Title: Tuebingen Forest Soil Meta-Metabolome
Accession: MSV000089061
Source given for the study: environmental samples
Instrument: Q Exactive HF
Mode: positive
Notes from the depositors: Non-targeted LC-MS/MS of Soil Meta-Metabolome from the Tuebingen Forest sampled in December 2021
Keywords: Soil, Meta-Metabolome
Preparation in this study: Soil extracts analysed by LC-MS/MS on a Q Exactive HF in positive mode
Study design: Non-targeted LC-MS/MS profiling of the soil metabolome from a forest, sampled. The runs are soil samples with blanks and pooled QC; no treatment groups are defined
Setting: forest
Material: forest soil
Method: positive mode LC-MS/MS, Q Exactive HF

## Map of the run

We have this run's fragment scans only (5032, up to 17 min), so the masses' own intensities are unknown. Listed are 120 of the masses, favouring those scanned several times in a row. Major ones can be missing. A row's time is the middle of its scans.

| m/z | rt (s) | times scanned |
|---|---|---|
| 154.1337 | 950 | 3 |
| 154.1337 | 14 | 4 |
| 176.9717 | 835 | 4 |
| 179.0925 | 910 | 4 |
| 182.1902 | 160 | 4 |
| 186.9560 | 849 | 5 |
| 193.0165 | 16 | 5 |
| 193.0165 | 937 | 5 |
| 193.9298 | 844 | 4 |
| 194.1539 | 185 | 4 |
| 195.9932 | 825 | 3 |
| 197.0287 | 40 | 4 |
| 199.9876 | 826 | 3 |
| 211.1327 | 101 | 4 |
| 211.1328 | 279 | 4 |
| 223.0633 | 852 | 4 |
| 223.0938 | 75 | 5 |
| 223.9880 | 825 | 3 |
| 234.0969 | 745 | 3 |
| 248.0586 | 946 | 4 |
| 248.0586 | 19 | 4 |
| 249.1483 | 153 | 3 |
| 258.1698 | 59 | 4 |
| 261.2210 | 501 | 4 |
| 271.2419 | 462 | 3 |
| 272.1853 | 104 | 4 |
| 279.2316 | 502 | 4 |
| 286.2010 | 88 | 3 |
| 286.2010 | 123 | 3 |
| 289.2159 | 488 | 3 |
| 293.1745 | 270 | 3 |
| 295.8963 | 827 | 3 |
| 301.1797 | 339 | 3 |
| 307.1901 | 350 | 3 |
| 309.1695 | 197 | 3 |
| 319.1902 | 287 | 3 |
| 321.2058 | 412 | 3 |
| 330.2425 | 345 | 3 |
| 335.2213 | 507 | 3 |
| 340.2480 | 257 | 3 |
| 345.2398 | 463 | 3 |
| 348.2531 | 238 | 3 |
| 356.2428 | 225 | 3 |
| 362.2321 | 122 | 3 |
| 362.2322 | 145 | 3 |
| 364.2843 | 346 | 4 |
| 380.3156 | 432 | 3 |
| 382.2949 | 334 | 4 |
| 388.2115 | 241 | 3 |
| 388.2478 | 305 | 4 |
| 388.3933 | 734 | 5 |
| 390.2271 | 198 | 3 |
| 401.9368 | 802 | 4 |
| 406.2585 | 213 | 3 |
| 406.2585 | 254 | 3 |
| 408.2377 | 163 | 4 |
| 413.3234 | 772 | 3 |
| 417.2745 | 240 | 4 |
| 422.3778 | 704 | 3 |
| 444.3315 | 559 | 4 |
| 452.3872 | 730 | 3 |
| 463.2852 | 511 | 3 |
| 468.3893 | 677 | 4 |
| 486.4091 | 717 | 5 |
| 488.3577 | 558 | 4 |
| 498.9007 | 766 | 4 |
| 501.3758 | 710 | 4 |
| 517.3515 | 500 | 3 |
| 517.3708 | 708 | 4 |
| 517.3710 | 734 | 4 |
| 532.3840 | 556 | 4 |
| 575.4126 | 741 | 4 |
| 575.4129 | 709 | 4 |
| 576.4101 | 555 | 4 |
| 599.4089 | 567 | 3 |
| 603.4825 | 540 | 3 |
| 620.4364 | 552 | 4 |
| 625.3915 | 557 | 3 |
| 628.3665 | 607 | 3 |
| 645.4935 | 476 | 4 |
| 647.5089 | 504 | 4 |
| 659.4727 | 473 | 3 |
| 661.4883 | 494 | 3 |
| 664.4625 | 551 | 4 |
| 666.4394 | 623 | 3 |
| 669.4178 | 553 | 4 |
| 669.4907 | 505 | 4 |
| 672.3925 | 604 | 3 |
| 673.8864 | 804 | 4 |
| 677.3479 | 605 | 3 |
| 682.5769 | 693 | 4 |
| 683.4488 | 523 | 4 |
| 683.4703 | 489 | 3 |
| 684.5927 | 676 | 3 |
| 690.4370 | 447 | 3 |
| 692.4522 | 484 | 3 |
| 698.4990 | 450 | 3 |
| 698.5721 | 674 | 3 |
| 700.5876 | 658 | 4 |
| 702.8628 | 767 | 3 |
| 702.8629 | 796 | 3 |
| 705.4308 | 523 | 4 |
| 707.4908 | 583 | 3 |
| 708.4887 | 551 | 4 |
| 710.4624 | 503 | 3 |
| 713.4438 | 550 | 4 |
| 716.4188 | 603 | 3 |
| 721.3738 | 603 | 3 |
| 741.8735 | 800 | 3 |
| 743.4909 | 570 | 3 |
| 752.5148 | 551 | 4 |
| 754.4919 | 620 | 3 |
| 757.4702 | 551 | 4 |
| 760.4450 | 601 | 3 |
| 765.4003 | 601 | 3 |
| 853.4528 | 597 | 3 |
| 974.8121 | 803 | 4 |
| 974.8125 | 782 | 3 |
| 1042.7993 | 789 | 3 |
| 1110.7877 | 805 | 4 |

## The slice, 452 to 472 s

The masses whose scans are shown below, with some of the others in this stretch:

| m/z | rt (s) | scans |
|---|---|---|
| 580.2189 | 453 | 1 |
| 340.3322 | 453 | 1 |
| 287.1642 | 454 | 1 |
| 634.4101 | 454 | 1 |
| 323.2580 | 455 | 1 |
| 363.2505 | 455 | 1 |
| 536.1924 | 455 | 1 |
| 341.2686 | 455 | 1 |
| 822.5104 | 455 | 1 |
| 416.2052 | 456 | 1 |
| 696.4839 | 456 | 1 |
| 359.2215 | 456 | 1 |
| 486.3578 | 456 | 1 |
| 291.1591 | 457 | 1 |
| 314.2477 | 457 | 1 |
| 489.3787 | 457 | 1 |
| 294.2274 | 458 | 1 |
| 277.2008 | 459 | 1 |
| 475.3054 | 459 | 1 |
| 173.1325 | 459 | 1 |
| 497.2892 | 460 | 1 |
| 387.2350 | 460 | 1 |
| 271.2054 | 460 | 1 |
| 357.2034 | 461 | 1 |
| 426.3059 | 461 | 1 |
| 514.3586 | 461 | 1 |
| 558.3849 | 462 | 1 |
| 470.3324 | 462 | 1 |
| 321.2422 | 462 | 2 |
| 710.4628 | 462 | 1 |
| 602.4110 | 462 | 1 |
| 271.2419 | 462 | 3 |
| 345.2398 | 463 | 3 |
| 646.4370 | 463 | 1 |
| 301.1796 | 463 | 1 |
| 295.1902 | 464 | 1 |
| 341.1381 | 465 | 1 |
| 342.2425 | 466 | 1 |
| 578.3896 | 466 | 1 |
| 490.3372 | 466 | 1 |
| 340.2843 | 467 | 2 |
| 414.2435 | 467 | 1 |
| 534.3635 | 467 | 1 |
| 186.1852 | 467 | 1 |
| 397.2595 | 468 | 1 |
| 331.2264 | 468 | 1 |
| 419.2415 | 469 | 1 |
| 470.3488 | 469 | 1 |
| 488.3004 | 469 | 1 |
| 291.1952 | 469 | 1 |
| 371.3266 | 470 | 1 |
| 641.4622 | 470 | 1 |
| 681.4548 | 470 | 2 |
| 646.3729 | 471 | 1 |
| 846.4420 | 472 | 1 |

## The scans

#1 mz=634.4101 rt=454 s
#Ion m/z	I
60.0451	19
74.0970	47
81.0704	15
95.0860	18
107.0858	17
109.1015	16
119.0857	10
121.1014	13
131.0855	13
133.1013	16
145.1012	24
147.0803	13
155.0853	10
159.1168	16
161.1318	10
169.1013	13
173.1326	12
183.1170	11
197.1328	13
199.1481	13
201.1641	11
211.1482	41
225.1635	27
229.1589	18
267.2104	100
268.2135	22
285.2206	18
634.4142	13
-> Small ions: 169.1013 C13H13+, 155.0853 C12H11+, 119.0857 C9H11+, 109.1015 C8H13+, 107.0858 C8H11+, 95.0860 C7H11+, 81.0704 C6H9+. No confident formula. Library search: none.

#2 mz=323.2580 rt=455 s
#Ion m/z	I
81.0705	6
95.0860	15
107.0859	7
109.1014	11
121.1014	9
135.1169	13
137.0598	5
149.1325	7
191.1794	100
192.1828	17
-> Ion C20H35O3+, likely [M+H]+ of C20H34O3; structure open.
Peaks:
81.0705 = C6H9+
95.0860 = C7H11+
107.0859 = C8H11+
109.1014 = C8H13+
137.0598 = C8H9O2+
149.1325 = C11H17+
191.1794 = C14H23+

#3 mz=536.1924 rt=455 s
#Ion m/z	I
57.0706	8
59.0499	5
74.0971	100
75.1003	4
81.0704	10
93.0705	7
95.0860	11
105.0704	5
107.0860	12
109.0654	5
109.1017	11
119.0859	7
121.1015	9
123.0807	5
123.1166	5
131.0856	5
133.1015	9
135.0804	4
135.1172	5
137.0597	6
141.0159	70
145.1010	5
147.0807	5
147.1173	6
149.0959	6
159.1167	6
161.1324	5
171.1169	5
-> Small ions: 119.0859 C9H11+, 109.1017 C8H13+, 109.0654 C7H9O+, 107.0860 C8H11+, 95.0860 C7H11+, 93.0705 C7H9+, 81.0704 C6H9+. No confident formula. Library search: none.

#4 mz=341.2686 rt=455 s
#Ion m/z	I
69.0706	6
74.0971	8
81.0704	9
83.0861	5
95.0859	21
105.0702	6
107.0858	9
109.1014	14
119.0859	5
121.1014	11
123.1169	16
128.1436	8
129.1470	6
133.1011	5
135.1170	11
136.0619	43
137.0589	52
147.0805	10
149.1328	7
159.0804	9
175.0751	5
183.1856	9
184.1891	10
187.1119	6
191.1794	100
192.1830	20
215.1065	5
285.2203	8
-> Ion C20H37O4+, likely [M+H]+ of C20H36O4; structure open.
Peaks:
69.0706 = C5H9+
81.0704 = C6H9+
83.0861 = C6H11+
95.0859 = C7H11+
105.0702 = C8H9+
107.0858 = C8H11+
109.1014 = C8H13+
119.0859 = C9H11+
149.1328 = C11H17+
159.0804 = C11H11O+
187.1119 = C13H15O+
191.1794 = C14H23+

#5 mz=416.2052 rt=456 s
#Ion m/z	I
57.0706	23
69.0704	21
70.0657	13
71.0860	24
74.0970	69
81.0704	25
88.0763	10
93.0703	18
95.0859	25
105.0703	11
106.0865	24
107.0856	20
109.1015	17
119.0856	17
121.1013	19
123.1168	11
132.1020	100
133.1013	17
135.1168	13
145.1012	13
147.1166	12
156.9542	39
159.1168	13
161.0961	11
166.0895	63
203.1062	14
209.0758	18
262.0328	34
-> Small ions: 161.0961 C11H13O+, 132.1020 C6H14NO2+, 119.0856 C9H11+, 109.1015 C8H13+, 107.0856 C8H11+, 106.0865 C4H12NO2+, 105.0703 C8H9+, 95.0859 C7H11+, 93.0703 C7H9+, 81.0704 C6H9+, 74.0970 C4H12N+, 71.0860 C5H11+, 70.0657 C4H8N+, 69.0704 C5H9+. No confident formula. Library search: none.

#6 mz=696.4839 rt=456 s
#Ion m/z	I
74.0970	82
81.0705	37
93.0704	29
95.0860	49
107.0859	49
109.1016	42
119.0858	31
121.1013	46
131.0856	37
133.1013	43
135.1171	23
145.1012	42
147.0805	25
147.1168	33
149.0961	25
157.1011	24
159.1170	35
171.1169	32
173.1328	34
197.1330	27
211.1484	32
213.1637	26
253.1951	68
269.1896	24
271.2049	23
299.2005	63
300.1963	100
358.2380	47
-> Small ions: 119.0858 C9H11+, 109.1016 C8H13+, 107.0859 C8H11+, 95.0860 C7H11+, 93.0704 C7H9+, 81.0705 C6H9+. No confident formula. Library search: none.

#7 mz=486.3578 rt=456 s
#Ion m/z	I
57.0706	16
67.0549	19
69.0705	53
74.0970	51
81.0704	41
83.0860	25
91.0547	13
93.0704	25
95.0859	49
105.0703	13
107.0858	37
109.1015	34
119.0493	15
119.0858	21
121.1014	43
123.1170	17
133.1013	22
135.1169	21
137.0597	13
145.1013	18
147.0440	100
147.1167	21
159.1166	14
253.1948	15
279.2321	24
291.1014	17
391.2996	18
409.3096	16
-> Ion formula C30H48NO4+; adduct and structure open.
Peaks:
57.0706 = C4H9+
67.0549 = C5H7+
69.0705 = C5H9+
81.0704 = C6H9+
83.0860 = C6H11+
91.0547 = C7H7+
93.0704 = C7H9+
95.0859 = C7H11+
105.0703 = C8H9+
107.0858 = C8H11+
109.1015 = C8H13+
119.0493 = C8H7O+
119.0858 = C9H11+
137.0597 = C8H9O2+
147.0440 = C9H7O2+
253.1948 = C19H25+
279.2321 = C18H31O2+
391.2996 = C28H39O+
409.3096 = C28H41O2+

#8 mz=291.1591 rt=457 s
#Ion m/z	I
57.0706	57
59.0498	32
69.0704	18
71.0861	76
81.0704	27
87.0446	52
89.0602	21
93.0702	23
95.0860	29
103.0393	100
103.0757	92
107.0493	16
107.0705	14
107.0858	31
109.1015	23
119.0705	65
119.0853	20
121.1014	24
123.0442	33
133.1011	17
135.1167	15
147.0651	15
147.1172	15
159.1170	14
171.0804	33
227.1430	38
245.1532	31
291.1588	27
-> Ion C17H23O4+, likely [M+H]+ of C17H22O4; structure open.
Peaks:
57.0706 = C4H9+
59.0498 = C3H7O+
69.0704 = C5H9+
71.0861 = C5H11+
81.0704 = C6H9+
87.0446 = C4H7O2+
93.0702 = C7H9+
95.0860 = C7H11+
103.0393 = C4H7O3+
103.0757 = C5H11O2+
107.0493 = C7H7O+
107.0705 = C4H11O3+
107.0858 = C8H11+
109.1015 = C8H13+
119.0705 = C5H11O3+
119.0853 = C9H11+
123.0442 = C7H7O2+
171.0804 = C12H11O+
227.1430 = C16H19O+
245.1532 = C16H21O2+
291.1588 = C17H23O4+ (precursor)

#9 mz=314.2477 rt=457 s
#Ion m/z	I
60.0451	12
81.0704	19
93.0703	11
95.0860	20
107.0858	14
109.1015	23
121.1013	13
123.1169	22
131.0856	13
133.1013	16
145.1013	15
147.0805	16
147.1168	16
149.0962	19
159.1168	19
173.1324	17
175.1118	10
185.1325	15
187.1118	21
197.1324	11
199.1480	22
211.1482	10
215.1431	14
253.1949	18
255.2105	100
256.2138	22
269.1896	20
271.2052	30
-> Ion formula C21H32NO+; adduct and structure open.
Peaks:
60.0451 = C2H6NO+
81.0704 = C6H9+
93.0703 = C7H9+
95.0860 = C7H11+
107.0858 = C8H11+
109.1015 = C8H13+
175.1118 = C12H15O+
185.1325 = C14H17+
187.1118 = C13H15O+
197.1324 = C15H17+
199.1480 = C15H19+
211.1482 = C16H19+
215.1431 = C15H19O+
253.1949 = C19H25+
255.2105 = C19H27+
269.1896 = C19H25O+
271.2052 = C19H27O+

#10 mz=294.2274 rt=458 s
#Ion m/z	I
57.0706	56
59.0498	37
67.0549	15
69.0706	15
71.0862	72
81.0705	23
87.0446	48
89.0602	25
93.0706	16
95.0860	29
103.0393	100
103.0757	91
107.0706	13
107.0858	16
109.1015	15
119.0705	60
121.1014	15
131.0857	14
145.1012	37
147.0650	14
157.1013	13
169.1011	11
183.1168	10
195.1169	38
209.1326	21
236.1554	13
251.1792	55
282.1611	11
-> Small ions: 119.0705 C5H11O3+, 107.0706 C4H11O3+, 103.0757 C5H11O2+, 95.0860 C7H11+, 89.0602 C4H9O2+, 87.0446 C4H7O2+, 81.0705 C6H9+. Possible markers: 89.0602 (polyethylene glycol unit). No confident formula. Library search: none.

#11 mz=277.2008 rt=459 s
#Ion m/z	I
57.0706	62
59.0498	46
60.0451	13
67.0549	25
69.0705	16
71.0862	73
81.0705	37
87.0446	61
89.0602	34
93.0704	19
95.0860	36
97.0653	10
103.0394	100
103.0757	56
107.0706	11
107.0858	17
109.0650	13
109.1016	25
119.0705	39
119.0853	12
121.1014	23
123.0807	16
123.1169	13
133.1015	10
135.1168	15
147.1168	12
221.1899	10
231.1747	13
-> Tentative composition C14H29O5+.
Peaks:
57.0706 = C4H9+
59.0498 = C3H7O+
67.0549 = C5H7+
69.0705 = C5H9+
71.0862 = C5H11+
81.0705 = C6H9+
87.0446 = C4H7O2+
89.0602 = C4H9O2+
93.0704 = C7H9+
95.0860 = C7H11+
97.0653 = C6H9O+
103.0394 = C4H7O3+
103.0757 = C5H11O2+
107.0706 = C4H11O3+
107.0858 = C8H11+
109.0650 = C7H9O+
109.1016 = C8H13+
119.0705 = C5H11O3+
119.0853 = C9H11+
123.0807 = C8H11O+

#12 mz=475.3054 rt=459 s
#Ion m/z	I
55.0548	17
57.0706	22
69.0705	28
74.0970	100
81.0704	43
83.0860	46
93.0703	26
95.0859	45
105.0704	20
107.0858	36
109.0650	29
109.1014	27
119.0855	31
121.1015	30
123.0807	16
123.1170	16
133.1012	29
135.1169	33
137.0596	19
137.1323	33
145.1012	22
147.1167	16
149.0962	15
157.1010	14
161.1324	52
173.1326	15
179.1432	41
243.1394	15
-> Tentative composition C28H43O6+. This scan alone may not settle the call.
Peaks:
55.0548 = C4H7+
57.0706 = C4H9+
69.0705 = C5H9+
81.0704 = C6H9+
83.0860 = C6H11+
93.0703 = C7H9+
95.0859 = C7H11+
105.0704 = C8H9+
107.0858 = C8H11+
109.0650 = C7H9O+
109.1014 = C8H13+
119.0855 = C9H11+
123.0807 = C8H11O+
137.0596 = C8H9O2+
137.1323 = C10H17+
161.1324 = C12H17+
179.1432 = C12H19O+
Candidates for C28H42O6 [M+H]+, with the chance of each:
Ambruticin, CCC1OC(C(C)=CC(C)C=CC2C(C)C2C=CC2OC(CC(=O)O)CC(O)C2O)CC=C1C (23%)
12-O-acetyl-16-O-methylhyrtiolide, COC1CC2C3(C)CCC4C(C)(C)CCCC4(C)C3CC(OC(C)=O)C2(C)C2=C1C(=O)OC2O (4%)
something else (73%)

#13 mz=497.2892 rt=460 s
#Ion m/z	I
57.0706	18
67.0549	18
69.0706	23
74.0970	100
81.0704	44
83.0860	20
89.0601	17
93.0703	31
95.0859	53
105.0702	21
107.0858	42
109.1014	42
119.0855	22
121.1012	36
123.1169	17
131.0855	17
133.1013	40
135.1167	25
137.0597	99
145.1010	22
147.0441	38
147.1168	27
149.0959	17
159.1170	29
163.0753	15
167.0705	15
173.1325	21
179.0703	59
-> Tentative composition C30H41O6+.
Peaks:
57.0706 = C4H9+
67.0549 = C5H7+
69.0706 = C5H9+
81.0704 = C6H9+
83.0860 = C6H11+
93.0703 = C7H9+
95.0859 = C7H11+
105.0702 = C8H9+
107.0858 = C8H11+
109.1014 = C8H13+
119.0855 = C9H11+
137.0597 = C8H9O2+
147.0441 = C9H7O2+
163.0753 = C10H11O2+
167.0705 = C9H11O3+
179.0703 = C10H11O3+

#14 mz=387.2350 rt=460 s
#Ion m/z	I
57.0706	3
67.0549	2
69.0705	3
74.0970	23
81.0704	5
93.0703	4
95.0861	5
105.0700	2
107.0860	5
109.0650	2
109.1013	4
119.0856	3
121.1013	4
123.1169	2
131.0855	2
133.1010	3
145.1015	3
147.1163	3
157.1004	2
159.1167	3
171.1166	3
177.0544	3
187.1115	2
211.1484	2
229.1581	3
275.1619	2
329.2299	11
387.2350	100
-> Tentative composition C18H36NaO7+. This scan alone may not settle the call.
Peaks:
57.0706 = C4H9+
67.0549 = C5H7+
69.0705 = C5H9+
81.0704 = C6H9+
93.0703 = C7H9+
95.0861 = C7H11+
105.0700 = C8H9+
107.0860 = C8H11+
109.0650 = C7H9O+
109.1013 = C8H13+
119.0856 = C9H11+
187.1115 = C13H15O+
211.1484 = C16H19+
229.1581 = C16H21O+
329.2299 = C16H34NaO5+
387.2350 = C18H36NaO7+ (precursor)

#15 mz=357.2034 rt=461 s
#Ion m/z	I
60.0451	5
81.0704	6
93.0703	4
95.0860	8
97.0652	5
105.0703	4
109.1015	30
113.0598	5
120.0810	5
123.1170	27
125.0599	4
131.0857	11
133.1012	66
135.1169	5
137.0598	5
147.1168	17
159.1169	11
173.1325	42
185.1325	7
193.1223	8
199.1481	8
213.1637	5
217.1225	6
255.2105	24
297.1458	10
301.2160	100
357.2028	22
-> Ion C20H30NaO4+, likely [M+Na]+ of C20H30O4; structure open. This scan alone may not settle the call.
Peaks:
81.0704 = C6H9+
93.0703 = C7H9+
95.0860 = C7H11+
97.0652 = C6H9O+
105.0703 = C8H9+
109.1015 = C8H13+
113.0598 = C6H9O2+
125.0599 = C7H9O2+
137.0598 = C8H9O2+
185.1325 = C14H17+
193.1223 = C12H17O2+
199.1481 = C15H19+
213.1637 = C16H21+
217.1225 = C14H17O2+
255.2105 = C19H27+
297.1458 = C17H22NaO3+
357.2028 = C20H30NaO4+ (precursor)

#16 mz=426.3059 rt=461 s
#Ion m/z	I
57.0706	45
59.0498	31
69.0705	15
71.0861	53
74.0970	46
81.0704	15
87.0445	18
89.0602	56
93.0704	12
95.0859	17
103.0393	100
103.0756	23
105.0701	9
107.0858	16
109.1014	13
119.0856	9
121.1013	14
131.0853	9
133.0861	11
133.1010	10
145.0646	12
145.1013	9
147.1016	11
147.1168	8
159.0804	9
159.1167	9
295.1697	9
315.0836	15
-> Ion formula C20H44NO8+; adduct and structure open. Class: Carboxylic acids and derivatives.
Peaks:
57.0706 = C4H9+
59.0498 = C3H7O+
69.0705 = C5H9+
71.0861 = C5H11+
81.0704 = C6H9+
87.0445 = C4H7O2+
89.0602 = C4H9O2+
93.0704 = C7H9+
95.0859 = C7H11+
103.0393 = C4H7O3+
103.0756 = C5H11O2+
105.0701 = C8H9+
107.0858 = C8H11+
109.1014 = C8H13+
119.0856 = C9H11+
145.0646 = C10H9O+
147.1016 = C7H15O3+
159.0804 = C11H11O+

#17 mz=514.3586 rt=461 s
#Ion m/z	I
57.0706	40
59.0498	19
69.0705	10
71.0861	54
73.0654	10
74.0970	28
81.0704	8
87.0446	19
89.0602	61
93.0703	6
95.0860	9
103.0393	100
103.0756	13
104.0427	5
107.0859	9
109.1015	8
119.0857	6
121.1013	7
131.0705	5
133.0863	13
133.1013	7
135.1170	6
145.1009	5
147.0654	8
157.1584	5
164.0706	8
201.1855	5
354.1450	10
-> Ion formula C24H52NO10+; adduct and structure open. Class: Carboxylic acids and derivatives.
Peaks:
57.0706 = C4H9+
59.0498 = C3H7O+
69.0705 = C5H9+
71.0861 = C5H11+
73.0654 = C4H9O+
81.0704 = C6H9+
87.0446 = C4H7O2+
89.0602 = C4H9O2+
93.0703 = C7H9+
95.0860 = C7H11+
103.0393 = C4H7O3+
103.0756 = C5H11O2+
107.0859 = C8H11+
109.1015 = C8H13+
119.0857 = C9H11+
131.0705 = C6H11O3+
157.1584 = C10H21O+
164.0706 = C9H10NO2+
201.1855 = C12H25O2+

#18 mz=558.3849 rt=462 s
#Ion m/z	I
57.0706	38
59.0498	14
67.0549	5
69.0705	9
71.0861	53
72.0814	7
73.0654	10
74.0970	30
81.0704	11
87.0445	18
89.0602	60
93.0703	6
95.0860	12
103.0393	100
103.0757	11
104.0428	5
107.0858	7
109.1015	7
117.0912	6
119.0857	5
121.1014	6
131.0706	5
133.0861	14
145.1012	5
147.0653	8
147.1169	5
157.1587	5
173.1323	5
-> Ion formula C26H56NO11+; adduct and structure open.
Peaks:
57.0706 = C4H9+
59.0498 = C3H7O+
67.0549 = C5H7+
69.0705 = C5H9+
71.0861 = C5H11+
73.0654 = C4H9O+
81.0704 = C6H9+
87.0445 = C4H7O2+
89.0602 = C4H9O2+
93.0703 = C7H9+
95.0860 = C7H11+
103.0393 = C4H7O3+
103.0757 = C5H11O2+
107.0858 = C8H11+
109.1015 = C8H13+
117.0912 = C6H13O2+
119.0857 = C9H11+
131.0706 = C6H11O3+
157.1587 = C10H21O+

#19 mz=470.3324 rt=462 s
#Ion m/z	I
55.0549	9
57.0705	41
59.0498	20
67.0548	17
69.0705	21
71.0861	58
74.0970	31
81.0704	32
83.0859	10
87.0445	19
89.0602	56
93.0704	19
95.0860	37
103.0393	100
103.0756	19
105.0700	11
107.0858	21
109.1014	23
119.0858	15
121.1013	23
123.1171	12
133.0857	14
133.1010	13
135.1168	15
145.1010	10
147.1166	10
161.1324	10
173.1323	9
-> Ion formula C22H48NO9+; adduct and structure open. This scan alone may not settle the call.
Peaks:
55.0549 = C4H7+
57.0705 = C4H9+
59.0498 = C3H7O+
67.0548 = C5H7+
69.0705 = C5H9+
71.0861 = C5H11+
81.0704 = C6H9+
83.0859 = C6H11+
87.0445 = C4H7O2+
89.0602 = C4H9O2+
93.0704 = C7H9+
95.0860 = C7H11+
103.0393 = C4H7O3+
103.0756 = C5H11O2+
105.0700 = C8H9+
107.0858 = C8H11+
109.1014 = C8H13+
119.0858 = C9H11+
161.1324 = C12H17+

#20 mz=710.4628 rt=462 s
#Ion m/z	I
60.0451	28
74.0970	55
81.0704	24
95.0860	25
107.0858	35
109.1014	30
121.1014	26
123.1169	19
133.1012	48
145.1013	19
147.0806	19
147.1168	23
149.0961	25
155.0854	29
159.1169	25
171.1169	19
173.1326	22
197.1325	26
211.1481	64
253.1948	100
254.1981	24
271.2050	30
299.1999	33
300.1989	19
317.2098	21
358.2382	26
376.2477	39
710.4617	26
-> Small ions: 155.0854 C12H11+, 109.1014 C8H13+, 107.0858 C8H11+, 95.0860 C7H11+, 81.0704 C6H9+, 74.0970 C4H12N+. No confident formula. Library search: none.

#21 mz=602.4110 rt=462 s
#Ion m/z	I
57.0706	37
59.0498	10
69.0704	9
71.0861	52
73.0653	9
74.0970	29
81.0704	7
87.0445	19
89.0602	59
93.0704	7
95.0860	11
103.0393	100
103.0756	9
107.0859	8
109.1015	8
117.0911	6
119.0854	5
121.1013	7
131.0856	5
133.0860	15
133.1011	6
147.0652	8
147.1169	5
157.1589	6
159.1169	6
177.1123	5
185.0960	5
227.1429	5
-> Ion formula C28H60NO12+; adduct and structure open.
Peaks:
57.0706 = C4H9+
59.0498 = C3H7O+
69.0704 = C5H9+
71.0861 = C5H11+
73.0653 = C4H9O+
81.0704 = C6H9+
87.0445 = C4H7O2+
89.0602 = C4H9O2+
93.0704 = C7H9+
95.0860 = C7H11+
103.0393 = C4H7O3+
103.0756 = C5H11O2+
107.0859 = C8H11+
109.1015 = C8H13+
117.0911 = C6H13O2+
119.0854 = C9H11+
157.1589 = C10H21O+
177.1123 = C8H17O4+
185.0960 = C13H13O+
227.1429 = C16H19O+

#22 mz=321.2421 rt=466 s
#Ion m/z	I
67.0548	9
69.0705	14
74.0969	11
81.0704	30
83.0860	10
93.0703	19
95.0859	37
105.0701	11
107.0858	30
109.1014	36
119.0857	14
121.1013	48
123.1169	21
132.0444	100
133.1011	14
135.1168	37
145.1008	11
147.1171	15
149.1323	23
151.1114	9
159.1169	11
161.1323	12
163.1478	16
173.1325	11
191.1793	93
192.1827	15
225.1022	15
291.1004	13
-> Ion C20H33O3+, likely [M+H]+ of C20H32O3; structure open.
Peaks:
67.0548 = C5H7+
69.0705 = C5H9+
81.0704 = C6H9+
83.0860 = C6H11+
93.0703 = C7H9+
95.0859 = C7H11+
105.0701 = C8H9+
107.0858 = C8H11+
109.1014 = C8H13+
119.0857 = C9H11+
149.1323 = C11H17+
151.1114 = C10H15O+
161.1323 = C12H17+
163.1478 = C12H19+
191.1793 = C14H23+

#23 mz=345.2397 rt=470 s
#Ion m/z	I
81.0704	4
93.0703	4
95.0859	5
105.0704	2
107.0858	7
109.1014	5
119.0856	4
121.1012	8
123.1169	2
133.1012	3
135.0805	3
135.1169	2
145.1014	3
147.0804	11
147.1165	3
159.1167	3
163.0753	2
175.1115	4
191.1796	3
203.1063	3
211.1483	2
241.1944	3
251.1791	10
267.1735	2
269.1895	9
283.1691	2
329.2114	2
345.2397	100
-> Ion C20H34NaO3+, likely [M+Na]+ of C20H34O3; structure open. This scan alone may not settle the call.
Peaks:
81.0704 = C6H9+
93.0703 = C7H9+
95.0859 = C7H11+
105.0704 = C8H9+
107.0858 = C8H11+
109.1014 = C8H13+
119.0856 = C9H11+
135.0805 = C9H11O+
163.0753 = C10H11O2+
175.1115 = C12H15O+
191.1796 = C14H23+
241.1944 = C18H25+
345.2397 = C20H34NaO3+ (precursor)

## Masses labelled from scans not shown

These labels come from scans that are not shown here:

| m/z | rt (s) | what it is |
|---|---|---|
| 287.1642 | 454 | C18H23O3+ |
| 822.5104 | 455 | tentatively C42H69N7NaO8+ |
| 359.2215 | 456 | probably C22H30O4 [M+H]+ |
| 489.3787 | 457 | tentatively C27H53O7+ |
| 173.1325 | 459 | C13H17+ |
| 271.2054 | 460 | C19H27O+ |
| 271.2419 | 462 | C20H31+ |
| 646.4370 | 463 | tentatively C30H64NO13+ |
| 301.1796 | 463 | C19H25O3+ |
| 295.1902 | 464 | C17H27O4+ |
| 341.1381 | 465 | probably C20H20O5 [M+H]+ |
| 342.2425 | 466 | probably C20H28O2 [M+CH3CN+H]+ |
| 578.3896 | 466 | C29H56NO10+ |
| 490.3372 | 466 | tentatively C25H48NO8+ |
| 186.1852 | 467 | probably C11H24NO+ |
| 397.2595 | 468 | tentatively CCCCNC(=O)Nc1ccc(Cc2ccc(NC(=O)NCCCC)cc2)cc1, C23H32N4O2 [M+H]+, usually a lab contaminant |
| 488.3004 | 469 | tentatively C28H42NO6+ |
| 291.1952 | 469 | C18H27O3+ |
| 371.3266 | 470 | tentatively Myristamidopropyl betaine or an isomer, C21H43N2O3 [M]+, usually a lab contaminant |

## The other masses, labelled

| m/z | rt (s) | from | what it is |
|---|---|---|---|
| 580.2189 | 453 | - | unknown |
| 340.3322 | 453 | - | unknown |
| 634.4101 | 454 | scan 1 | unknown |
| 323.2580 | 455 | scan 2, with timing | probably [M+H-H2O]+ of the molecule that gives 341.2686 (C20H36O4) |
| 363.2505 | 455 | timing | probably [M+Na]+ of the molecule that gives 341.2686 (C20H36O4) |
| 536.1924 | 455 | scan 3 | unknown |
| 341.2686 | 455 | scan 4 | probably C20H36O4 [M+H]+ |
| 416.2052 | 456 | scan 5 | unknown |
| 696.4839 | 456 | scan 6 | unknown |
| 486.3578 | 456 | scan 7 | C30H48NO4+ |
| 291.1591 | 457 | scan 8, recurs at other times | probably C17H22O4 [M+H]+ (perhaps background, or a peak's tail) |
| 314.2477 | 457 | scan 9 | C21H32NO+ |
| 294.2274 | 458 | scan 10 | unknown |
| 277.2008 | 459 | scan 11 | tentatively C14H29O5+ |
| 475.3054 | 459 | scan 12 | tentatively C28H43O6+ |
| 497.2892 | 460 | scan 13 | tentatively C30H41O6+ |
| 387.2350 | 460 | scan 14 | tentatively C18H36NaO7+ |
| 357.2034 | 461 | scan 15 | probably C20H30O4 [M+Na]+ |
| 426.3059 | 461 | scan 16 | C20H44NO8+ |
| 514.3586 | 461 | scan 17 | C24H52NO10+ |
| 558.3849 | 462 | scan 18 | C26H56NO11+ |
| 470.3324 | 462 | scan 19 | probably C22H48NO9+ |
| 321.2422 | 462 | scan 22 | probably C20H32O3 [M+H]+ |
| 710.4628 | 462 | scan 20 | unknown |
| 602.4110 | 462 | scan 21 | C28H60NO12+ |
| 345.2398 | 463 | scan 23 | probably C20H34O3 [M+Na]+ |
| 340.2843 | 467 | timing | probably [M+NH4]+ of the molecule that gives 345.2398 (C20H34O3) |
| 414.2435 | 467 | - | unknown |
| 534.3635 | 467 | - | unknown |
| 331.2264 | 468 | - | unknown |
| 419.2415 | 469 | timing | probably [M+Na]+ of the molecule that gives 397.2595 (tentatively CCCCNC(=O)Nc1ccc(Cc2ccc(NC(=O)NCCCC)cc2)cc1), usually a lab contaminant |
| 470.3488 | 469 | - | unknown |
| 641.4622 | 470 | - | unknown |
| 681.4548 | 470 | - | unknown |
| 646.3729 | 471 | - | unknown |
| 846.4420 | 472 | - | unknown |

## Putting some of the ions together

- At 455 s, 3 masses probably come from one molecule, C20H36O4: 341.2686 [M+H]+, 363.2505 [M+Na]+ and 323.2580 [M+H-H2O]+.
- At 463 s, 2 masses probably come from one molecule, C20H34O3: 345.2398 [M+Na]+ and 340.2843 [M+NH4]+.
- At 468 s, 2 masses probably come from one molecule, tentatively CCCCNC(=O)Nc1ccc(Cc2ccc(NC(=O)NCCCC)cc2)cc1 (C23H32N4O2), usually a lab contaminant: 397.2595 [M+H]+ and 419.2415 [M+Na]+.